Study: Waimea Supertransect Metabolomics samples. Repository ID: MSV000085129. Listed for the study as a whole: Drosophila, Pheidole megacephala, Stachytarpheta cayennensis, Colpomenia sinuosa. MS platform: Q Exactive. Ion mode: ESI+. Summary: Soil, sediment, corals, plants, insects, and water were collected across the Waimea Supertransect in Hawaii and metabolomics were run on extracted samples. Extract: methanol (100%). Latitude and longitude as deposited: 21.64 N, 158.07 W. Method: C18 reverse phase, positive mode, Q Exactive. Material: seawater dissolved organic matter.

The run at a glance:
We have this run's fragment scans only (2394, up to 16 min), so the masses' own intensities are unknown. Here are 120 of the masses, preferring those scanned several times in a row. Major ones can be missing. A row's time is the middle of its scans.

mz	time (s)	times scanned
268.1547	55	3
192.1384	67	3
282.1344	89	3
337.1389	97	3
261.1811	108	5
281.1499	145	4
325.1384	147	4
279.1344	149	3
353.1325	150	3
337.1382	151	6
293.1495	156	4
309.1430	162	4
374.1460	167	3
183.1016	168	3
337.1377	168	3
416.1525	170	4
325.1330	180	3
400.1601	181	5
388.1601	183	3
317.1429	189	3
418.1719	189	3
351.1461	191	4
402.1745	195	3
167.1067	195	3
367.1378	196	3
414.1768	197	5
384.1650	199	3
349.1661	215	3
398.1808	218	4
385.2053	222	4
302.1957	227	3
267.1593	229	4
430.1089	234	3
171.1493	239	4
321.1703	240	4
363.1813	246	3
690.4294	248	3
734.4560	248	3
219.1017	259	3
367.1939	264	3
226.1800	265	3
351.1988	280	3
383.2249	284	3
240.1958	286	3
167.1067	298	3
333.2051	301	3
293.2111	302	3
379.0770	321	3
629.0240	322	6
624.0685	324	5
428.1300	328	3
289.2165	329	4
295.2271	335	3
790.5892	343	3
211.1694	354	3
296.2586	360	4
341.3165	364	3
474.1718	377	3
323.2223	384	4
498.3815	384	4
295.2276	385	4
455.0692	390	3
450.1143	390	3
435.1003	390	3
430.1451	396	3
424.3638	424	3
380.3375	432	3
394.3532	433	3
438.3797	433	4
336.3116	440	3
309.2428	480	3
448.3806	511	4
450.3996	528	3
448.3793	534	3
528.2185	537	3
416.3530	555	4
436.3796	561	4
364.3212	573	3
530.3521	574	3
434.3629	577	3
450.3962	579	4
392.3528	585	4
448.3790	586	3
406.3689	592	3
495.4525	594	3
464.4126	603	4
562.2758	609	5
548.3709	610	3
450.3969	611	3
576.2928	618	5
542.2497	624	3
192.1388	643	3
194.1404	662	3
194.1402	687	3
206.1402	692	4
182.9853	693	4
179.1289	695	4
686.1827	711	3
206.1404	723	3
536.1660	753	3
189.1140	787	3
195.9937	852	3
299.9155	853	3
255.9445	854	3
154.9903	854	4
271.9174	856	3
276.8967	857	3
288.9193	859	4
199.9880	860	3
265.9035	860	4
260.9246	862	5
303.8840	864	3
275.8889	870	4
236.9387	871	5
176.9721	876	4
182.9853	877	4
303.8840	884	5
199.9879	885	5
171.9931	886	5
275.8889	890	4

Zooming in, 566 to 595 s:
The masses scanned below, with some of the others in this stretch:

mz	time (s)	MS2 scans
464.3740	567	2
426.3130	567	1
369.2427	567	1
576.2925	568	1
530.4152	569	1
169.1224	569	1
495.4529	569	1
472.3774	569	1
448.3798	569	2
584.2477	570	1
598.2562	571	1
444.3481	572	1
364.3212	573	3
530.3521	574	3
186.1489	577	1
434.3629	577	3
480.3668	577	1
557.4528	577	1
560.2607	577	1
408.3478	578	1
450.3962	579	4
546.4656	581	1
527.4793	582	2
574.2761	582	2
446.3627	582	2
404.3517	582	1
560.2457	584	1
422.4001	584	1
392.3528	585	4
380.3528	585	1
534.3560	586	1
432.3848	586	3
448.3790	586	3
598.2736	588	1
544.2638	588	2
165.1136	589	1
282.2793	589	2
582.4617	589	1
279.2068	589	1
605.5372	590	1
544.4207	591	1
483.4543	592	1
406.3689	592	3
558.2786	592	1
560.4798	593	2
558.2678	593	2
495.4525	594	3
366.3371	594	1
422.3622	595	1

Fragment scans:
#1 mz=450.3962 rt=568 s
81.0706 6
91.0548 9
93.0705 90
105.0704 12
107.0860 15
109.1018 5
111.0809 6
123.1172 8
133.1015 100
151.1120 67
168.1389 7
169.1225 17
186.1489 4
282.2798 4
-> Composition C28H52NO3+; not identified further. Estimated probability 0.99.
Peaks: 81.0706 = C6H9+; 91.0548 = C7H7+; 93.0705 = C7H9+; 105.0704 = C8H9+; 107.0860 = C8H11+; 109.1018 = C8H13+; 111.0809 = C7H11O+; 123.1172 = C9H15+; 133.1015 = C10H13+; 151.1120 = C10H15O+; 168.1389 = C10H18NO+; 169.1225 = C10H17O2+

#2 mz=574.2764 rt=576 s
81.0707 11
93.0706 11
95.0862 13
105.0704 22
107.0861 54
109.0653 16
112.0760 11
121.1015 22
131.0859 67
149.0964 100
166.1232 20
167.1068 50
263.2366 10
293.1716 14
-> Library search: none. Ranked ion formulas (unconfirmed): C29H40N3O9+ 0.20. By mass alone: 166.1232 C10H16NO+, 131.0859 C10H11+, 121.1015 C9H13+, 112.0760 C6H10NO+, 109.0653 C7H9O+, 107.0861 C8H11+, 105.0704 C8H9+, 95.0862 C7H11+, 93.0706 C7H9+, 81.0707 C6H9+.

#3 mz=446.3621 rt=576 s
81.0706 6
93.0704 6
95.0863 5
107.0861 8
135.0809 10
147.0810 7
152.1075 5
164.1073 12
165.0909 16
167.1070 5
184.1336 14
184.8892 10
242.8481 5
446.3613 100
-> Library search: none. Formula: undetermined. By mass alone: 152.1075 C9H14NO+, 135.0809 C9H11O+, 107.0861 C8H11+, 95.0863 C7H11+, 93.0704 C7H9+, 81.0706 C6H9+.

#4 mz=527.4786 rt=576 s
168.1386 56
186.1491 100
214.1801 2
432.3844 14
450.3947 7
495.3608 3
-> Composition C31H63N2O4+; not identified further. Estimated probability 0.99.
Peaks: 168.1386 = C10H18NO+; 186.1491 = C10H20NO2+; 432.3844 = C28H50NO2+; 450.3947 = C28H52NO3+

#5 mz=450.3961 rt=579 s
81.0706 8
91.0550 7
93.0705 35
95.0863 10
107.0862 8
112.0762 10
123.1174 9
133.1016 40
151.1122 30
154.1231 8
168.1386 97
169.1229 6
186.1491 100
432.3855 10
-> Likely formula C28H51NO3 ([M+H]+, ion C28H52NO3+). Estimated probability 0.72.
Peaks: 81.0706 = C6H9+; 91.0550 = C7H7+; 93.0705 = C7H9+; 95.0863 = C7H11+; 107.0862 = C8H11+; 112.0762 = C6H10NO+; 123.1174 = C9H15+; 133.1016 = C10H13+; 151.1122 = C10H15O+; 154.1231 = C9H16NO+; 168.1386 = C10H18NO+; 169.1229 = C10H17O2+; 186.1491 = C10H20NO2+; 432.3855 = C28H50NO2+ (H2O lost)

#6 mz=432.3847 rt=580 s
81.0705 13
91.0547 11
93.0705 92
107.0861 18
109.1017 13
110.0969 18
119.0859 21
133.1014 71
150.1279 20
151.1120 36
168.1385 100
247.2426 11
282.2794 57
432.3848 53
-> Likely formula C28H49NO2 ([M+H]+, ion C28H50NO2+). Estimated probability 0.76.
Peaks: 81.0705 = C6H9+; 91.0547 = C7H7+; 93.0705 = C7H9+; 107.0861 = C8H11+; 109.1017 = C8H13+; 110.0969 = C7H12N+; 119.0859 = C9H11+; 133.1014 = C10H13+; 150.1279 = C10H16N+; 151.1120 = C10H15O+; 168.1385 = C10H18NO+; 247.2426 = C18H31+; 282.2794 = C18H36NO+; 432.3848 = C28H50NO2+ (precursor)

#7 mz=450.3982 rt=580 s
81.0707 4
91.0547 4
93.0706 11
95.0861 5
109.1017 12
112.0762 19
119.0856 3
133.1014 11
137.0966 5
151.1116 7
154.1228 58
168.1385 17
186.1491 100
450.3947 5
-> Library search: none. Formula: undetermined. By mass alone: 133.1014 C10H13+, 112.0762 C6H10NO+, 109.1017 C8H13+, 93.0706 C7H9+.

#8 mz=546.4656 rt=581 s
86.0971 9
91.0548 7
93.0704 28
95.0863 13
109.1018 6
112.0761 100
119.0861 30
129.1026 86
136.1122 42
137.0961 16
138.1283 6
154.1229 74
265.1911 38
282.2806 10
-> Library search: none. Formula: undetermined. By mass alone: 138.1283 C9H16N+, 136.1122 C9H14N+, 129.1026 C6H13N2O+, 119.0861 C9H11+, 112.0761 C6H10NO+, 109.1018 C8H13+, 95.0863 C7H11+, 93.0704 C7H9+, 91.0548 C7H7+, 86.0971 C5H12N+.

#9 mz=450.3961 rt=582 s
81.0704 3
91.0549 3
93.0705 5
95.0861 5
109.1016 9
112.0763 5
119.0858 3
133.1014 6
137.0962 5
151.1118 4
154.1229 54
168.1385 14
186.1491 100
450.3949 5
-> Composition C28H52NO3+; not identified further. Estimated probability 0.96.
Peaks: 93.0705 = C7H9+; 95.0861 = C7H11+; 109.1016 = C8H13+; 112.0763 = C6H10NO+; 133.1014 = C10H13+; 137.0962 = C9H13O+; 151.1118 = C10H15O+; 154.1229 = C9H16NO+; 168.1385 = C10H18NO+; 186.1491 = C10H20NO2+; 450.3949 = C28H52NO3+ (precursor)

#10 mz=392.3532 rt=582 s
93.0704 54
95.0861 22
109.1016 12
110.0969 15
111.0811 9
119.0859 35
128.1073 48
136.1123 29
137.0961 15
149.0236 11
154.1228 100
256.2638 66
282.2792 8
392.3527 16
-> Composition C25H46NO2+; not identified further. Estimated probability 0.98.
Peaks: 93.0704 = C7H9+; 95.0861 = C7H11+; 109.1016 = C8H13+; 110.0969 = C7H12N+; 111.0811 = C7H11O+; 119.0859 = C9H11+; 128.1073 = C7H14NO+; 136.1123 = C9H14N+; 137.0961 = C9H13O+; 154.1228 = C9H16NO+; 256.2638 = C16H34NO+; 282.2792 = C18H36NO+; 392.3527 = C25H46NO2+ (precursor)

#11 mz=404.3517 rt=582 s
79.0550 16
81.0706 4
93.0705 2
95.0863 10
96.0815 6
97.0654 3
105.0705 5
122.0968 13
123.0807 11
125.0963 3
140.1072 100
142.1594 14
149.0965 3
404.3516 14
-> Composition C26H46NO2+; not identified further. Estimated probability 0.96.
Peaks: 79.0550 = C6H7+; 95.0863 = C7H11+; 96.0815 = C6H10N+; 105.0705 = C8H9+; 122.0968 = C8H12N+; 123.0807 = C8H11O+; 140.1072 = C8H14NO+; 142.1594 = C9H20N+; 404.3516 = C26H46NO2+ (precursor)

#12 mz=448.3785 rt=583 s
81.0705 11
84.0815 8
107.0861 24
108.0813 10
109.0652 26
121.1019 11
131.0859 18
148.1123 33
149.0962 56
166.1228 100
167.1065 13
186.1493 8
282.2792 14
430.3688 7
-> Composition C28H50NO3+; not identified further. Estimated probability 0.99.
Peaks: 81.0705 = C6H9+; 84.0815 = C5H10N+; 107.0861 = C8H11+; 108.0813 = C7H10N+; 109.0652 = C7H9O+; 121.1019 = C9H13+; 131.0859 = C10H11+; 148.1123 = C10H14N+; 149.0962 = C10H13O+; 166.1228 = C10H16NO+; 167.1065 = C10H15O2+; 186.1493 = C10H20NO2+; 282.2792 = C18H36NO+; 430.3688 = C28H48NO2+ (H2O lost)

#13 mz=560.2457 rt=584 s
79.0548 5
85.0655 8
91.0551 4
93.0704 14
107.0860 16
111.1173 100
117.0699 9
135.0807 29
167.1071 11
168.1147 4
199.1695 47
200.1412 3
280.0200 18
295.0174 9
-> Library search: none. Ranked ion formulas (unconfirmed): C24H38N3O12+ 0.39. By mass alone: 117.0699 C9H9+, 111.1173 C8H15+, 107.0860 C8H11+, 93.0704 C7H9+, 85.0655 C5H9O+.

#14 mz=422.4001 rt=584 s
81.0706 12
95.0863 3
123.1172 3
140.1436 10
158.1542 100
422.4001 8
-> Composition C27H52NO2+; not identified further. Estimated probability 1.00.
Peaks: 81.0706 = C6H9+; 140.1436 = C9H18N+; 158.1542 = C9H20NO+; 422.4001 = C27H52NO2+ (precursor)

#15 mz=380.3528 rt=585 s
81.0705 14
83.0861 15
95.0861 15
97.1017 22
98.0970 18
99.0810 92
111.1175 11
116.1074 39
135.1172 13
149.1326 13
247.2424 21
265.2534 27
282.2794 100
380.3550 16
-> Tentative composition C24H46NO2+. Estimated probability 0.86.
Peaks: 81.0705 = C6H9+; 83.0861 = C6H11+; 95.0861 = C7H11+; 97.1017 = C7H13+; 98.0970 = C6H12N+; 99.0810 = C6H11O+; 111.1175 = C8H15+; 116.1074 = C6H14NO+; 135.1172 = C10H15+; 149.1326 = C11H17+; 247.2424 = C18H31+; 265.2534 = C18H33O+; 282.2794 = C18H36NO+ (C6H10O lost); 380.3550 = C24H46NO2+ (precursor)

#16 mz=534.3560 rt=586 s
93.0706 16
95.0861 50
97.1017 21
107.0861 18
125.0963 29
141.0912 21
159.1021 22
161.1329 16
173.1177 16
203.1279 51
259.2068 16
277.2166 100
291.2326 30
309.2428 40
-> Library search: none. Ranked ion formulas (unconfirmed): C27H53NO7P+ 0.68; C34H48NO4+ 0.12. The first would be C27H52NO7P as [M+H]+. If C27H53NO7P+: fragments: 309.2428 C19H33O3+, 291.2326 C19H31O2+, 277.2166 C18H29O2+, 259.2068 C18H27O+, 203.1279 C10H19O4+, 173.1177 C9H17O3+, 161.1329 C12H17+, 159.1021 C8H15O3+, 141.0912 C8H13O2+, 125.0963 C8H13O+, 107.0861 C8H11+, 97.1017 C7H13+, 95.0861 C7H11+, 93.0706 C7H9+.

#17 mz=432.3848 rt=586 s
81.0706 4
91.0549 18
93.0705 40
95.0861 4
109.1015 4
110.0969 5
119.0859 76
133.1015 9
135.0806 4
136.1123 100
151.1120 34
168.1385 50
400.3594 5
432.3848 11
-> Likely formula C28H49NO2 ([M+H]+, ion C28H50NO2+). Estimated probability 0.73.
Peaks: 91.0549 = C7H7+; 93.0705 = C7H9+; 110.0969 = C7H12N+; 119.0859 = C9H11+; 133.1015 = C10H13+; 136.1123 = C9H14N+; 151.1120 = C10H15O+; 168.1385 = C10H18NO+; 400.3594 = C27H46NO+ (CH4O lost); 432.3848 = C28H50NO2+ (precursor)

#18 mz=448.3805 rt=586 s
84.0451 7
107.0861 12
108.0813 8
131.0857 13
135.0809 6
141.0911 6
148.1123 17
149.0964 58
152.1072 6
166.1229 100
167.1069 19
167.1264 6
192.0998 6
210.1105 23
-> Tentative composition C28H50NO3+. This scan alone may not settle the call. Estimated probability 0.76.
Peaks: 84.0451 = C4H6NO+; 107.0861 = C8H11+; 108.0813 = C7H10N+; 131.0857 = C10H11+; 135.0809 = C9H11O+; 141.0911 = C8H13O2+; 148.1123 = C10H14N+; 149.0964 = C10H13O+; 152.1072 = C9H14NO+; 166.1229 = C10H16NO+; 167.1069 = C10H15O2+

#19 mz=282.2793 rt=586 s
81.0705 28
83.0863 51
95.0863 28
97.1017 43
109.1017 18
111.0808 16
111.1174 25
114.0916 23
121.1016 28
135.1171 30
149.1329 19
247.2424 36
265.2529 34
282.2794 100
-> Composition C18H36NO+; not identified further. Estimated probability 1.00.
Peaks: 81.0705 = C6H9+; 83.0863 = C6H11+; 95.0863 = C7H11+; 97.1017 = C7H13+; 109.1017 = C8H13+; 111.0808 = C7H11O+; 111.1174 = C8H15+; 114.0916 = C6H12NO+; 121.1016 = C9H13+; 135.1171 = C10H15+; 149.1329 = C11H17+; 247.2424 = C18H31+ (H2O + NH3 lost); 265.2529 = C18H33O+ (NH3 lost); 282.2794 = C18H36NO+ (precursor)

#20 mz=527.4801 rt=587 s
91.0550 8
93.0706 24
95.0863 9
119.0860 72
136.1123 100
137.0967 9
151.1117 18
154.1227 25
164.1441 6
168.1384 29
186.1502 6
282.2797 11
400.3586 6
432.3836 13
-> Likely formula C31H59NO4 ([M+NH4]+, ion C31H63N2O4+). Estimated probability 0.71.
Peaks: 91.0550 = C7H7+; 93.0706 = C7H9+; 95.0863 = C7H11+; 119.0860 = C9H11+; 136.1123 = C9H14N+; 137.0967 = C9H13O+; 151.1117 = C10H15O+; 154.1227 = C9H16NO+; 164.1441 = C11H18N+; 168.1384 = C10H18NO+; 186.1502 = C10H20NO2+; 282.2797 = C18H36NO+; 432.3836 = C28H50NO2+

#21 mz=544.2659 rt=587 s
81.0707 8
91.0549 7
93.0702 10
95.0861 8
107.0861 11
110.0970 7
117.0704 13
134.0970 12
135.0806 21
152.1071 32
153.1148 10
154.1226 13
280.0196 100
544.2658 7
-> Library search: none. Formula: undetermined. By mass alone: 134.0970 C9H12N+, 117.0704 C9H9+, 110.0970 C7H12N+, 107.0861 C8H11+, 95.0861 C7H11+, 93.0702 C7H9+, 91.0549 C7H7+, 81.0707 C6H9+.

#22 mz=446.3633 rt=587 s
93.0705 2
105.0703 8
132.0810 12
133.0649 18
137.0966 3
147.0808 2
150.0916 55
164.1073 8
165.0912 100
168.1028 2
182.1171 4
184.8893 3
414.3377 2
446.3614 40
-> Composition C28H48NO3+; not identified further. Estimated probability 0.98.
Peaks: 105.0703 = C8H9+; 132.0810 = C9H10N+; 133.0649 = C9H9O+; 150.0916 = C9H12NO+; 164.1073 = C10H14NO+; 165.0912 = C10H13O2+; 446.3614 = C28H48NO3+ (precursor)

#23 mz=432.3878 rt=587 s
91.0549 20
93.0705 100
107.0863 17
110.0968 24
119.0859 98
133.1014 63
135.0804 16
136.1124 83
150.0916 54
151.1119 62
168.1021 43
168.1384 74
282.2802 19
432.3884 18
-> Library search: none. Ranked ion formulas (unconfirmed): C25H54NO2S+ 0.09. By mass alone: 136.1124 C9H14N+, 133.1014 C10H13+, 119.0859 C9H11+, 110.0968 C7H12N+, 107.0863 C8H11+, 93.0705 C7H9+, 91.0549 C7H7+.

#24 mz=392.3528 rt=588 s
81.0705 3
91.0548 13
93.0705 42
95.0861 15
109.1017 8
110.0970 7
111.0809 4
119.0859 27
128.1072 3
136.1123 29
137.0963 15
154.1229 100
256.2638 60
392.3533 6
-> Composition C25H46NO2+; not identified further. Estimated probability 0.98.
Peaks: 91.0548 = C7H7+; 93.0705 = C7H9+; 95.0861 = C7H11+; 109.1017 = C8H13+; 110.0970 = C7H12N+; 111.0809 = C7H11O+; 119.0859 = C9H11+; 136.1123 = C9H14N+; 137.0963 = C9H13O+; 154.1229 = C9H16NO+; 256.2638 = C16H34NO+; 392.3533 = C25H46NO2+ (precursor)

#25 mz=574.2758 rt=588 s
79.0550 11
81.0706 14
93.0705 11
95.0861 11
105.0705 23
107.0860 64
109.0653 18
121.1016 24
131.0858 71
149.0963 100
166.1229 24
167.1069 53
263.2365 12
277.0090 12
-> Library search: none. Formula: undetermined. By mass alone: 131.0858 C10H11+, 121.1016 C9H13+, 109.0653 C7H9O+, 107.0860 C8H11+, 105.0705 C8H9+, 95.0861 C7H11+, 93.0705 C7H9+, 81.0706 C6H9+, 79.0550 C6H7+.

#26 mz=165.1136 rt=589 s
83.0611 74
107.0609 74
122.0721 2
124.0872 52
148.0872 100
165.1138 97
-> Composition C8H13N4+; not identified further. Estimated probability 1.00.
Peaks: 83.0611 = C4H7N2+ (C4H6N2 lost); 107.0609 = C6H7N2+ (C2H6N2 lost); 124.0872 = C6H10N3+ (C2H3N lost); 148.0872 = C8H10N3+ (NH3 lost); 165.1138 = C8H13N4+ (precursor)

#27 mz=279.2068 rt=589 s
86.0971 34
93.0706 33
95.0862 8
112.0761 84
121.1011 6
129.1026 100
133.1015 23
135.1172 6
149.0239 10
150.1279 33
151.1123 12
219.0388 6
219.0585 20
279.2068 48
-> Composition C16H27N2O2+; not identified further. Estimated probability 0.98.
Peaks: 86.0971 = C5H12N+; 93.0706 = C7H9+; 95.0862 = C7H11+; 112.0761 = C6H10NO+; 121.1011 = C9H13+; 129.1026 = C6H13N2O+; 133.1015 = C10H13+; 135.1172 = C10H15+; 150.1279 = C10H16N+; 151.1123 = C10H15O+; 279.2068 = C16H27N2O2+ (precursor)

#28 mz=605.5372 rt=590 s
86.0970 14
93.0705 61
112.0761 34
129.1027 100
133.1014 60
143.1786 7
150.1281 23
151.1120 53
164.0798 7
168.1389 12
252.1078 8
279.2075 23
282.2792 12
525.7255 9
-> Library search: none. Ranked ion formulas (unconfirmed): C36H69N4O3+ 0.24. By mass alone: 168.1389 C10H18NO+, 150.1281 C10H16N+, 133.1014 C10H13+, 129.1027 C6H13N2O+, 112.0761 C6H10NO+, 93.0705 C7H9+, 86.0970 C5H12N+.

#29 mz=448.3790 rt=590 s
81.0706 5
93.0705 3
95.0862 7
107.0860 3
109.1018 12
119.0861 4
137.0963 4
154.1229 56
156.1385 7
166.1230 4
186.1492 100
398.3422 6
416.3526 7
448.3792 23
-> Tentative composition C28H50NO3+. Estimated probability 0.87.
Peaks: 81.0706 = C6H9+; 95.0862 = C7H11+; 109.1018 = C8H13+; 154.1229 = C9H16NO+; 156.1385 = C9H18NO+; 186.1492 = C10H20NO2+; 398.3422 = C27H44NO+; 416.3526 = C27H46NO2+ (CH4O lost); 448.3792 = C28H50NO3+ (precursor)

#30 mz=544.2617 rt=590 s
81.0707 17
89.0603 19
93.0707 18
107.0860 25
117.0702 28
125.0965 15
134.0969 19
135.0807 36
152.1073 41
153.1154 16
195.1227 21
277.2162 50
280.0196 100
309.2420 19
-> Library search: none. Formula: undetermined. By mass alone: 152.1073 C9H14NO+, 134.0969 C9H12N+, 125.0965 C8H13O+, 117.0702 C9H9+, 107.0860 C8H11+, 93.0707 C7H9+, 89.0603 C4H9O2+, 81.0707 C6H9+.

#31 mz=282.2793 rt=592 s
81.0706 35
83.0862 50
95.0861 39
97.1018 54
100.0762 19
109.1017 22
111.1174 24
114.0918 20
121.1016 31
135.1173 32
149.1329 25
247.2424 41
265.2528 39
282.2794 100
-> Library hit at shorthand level: FA 18:1 amide | C18H35NO | [M+H]+. The chain is known only by its carbons and double bonds.
Peaks: 81.0706 = C6H9+; 83.0862 = C6H11+; 95.0861 = C7H11+; 97.1018 = C7H13+; 100.0762 = C5H10NO+; 109.1017 = C8H13+; 111.1174 = C8H15+; 114.0918 = C6H12NO+; 121.1016 = C9H13+; 135.1173 = C10H15+; 149.1329 = C11H17+; 247.2424 = C18H31+ (H2O + NH3 lost); 265.2528 = C18H33O+ (NH3 lost); 282.2794 = C18H36NO+ (precursor)

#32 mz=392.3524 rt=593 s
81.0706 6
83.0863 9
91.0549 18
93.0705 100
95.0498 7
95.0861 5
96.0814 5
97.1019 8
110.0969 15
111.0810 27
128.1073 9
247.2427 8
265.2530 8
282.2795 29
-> Composition C25H46NO2+; not identified further. Estimated probability 0.93.
Peaks: 81.0706 = C6H9+; 83.0863 = C6H11+; 91.0549 = C7H7+; 93.0705 = C7H9+; 95.0498 = C6H7O+; 95.0861 = C7H11+; 96.0814 = C6H10N+; 97.1019 = C7H13+; 110.0969 = C7H12N+; 111.0810 = C7H11O+; 128.1073 = C7H14NO+; 247.2427 = C18H31+; 265.2530 = C18H33O+; 282.2795 = C18H36NO+

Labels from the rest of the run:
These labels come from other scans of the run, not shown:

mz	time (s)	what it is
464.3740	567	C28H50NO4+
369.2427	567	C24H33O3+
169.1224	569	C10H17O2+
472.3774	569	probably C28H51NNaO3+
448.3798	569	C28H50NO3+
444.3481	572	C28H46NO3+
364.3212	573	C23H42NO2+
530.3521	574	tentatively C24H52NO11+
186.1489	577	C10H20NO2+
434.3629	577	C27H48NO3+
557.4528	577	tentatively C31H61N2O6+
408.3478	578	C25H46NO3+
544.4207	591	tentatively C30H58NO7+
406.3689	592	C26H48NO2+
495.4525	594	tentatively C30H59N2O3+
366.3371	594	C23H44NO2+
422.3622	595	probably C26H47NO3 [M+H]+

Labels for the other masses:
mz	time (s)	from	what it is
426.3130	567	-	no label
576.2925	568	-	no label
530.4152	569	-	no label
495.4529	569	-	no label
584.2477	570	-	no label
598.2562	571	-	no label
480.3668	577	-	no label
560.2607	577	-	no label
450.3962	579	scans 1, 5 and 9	probably C28H51NO3 [M+H]+
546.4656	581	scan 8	no label
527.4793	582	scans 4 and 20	probably C31H59NO4 [M+NH4]+
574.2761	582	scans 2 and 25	no label
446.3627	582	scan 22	C28H48NO3+
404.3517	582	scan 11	C26H46NO2+
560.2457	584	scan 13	no label
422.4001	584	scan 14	C27H52NO2+
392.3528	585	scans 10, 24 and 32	C25H46NO2+
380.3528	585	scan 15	tentatively C24H46NO2+
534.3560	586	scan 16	no label
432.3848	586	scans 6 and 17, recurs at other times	probably C28H49NO2 [M+H]+ (perhaps background, or a peak's tail)
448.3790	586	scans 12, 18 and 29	C28H50NO3+
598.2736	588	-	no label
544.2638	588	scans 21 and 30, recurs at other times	no label (perhaps background, or a peak's tail)
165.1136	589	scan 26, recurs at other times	C8H13N4+ (perhaps background, or a peak's tail)
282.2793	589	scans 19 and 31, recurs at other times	putatively FA 18:1 amide, C18H35NO [M+H]+, usually a lab contaminant (perhaps background, or a peak's tail)
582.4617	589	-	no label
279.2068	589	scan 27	C16H27N2O2+
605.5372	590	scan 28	no label
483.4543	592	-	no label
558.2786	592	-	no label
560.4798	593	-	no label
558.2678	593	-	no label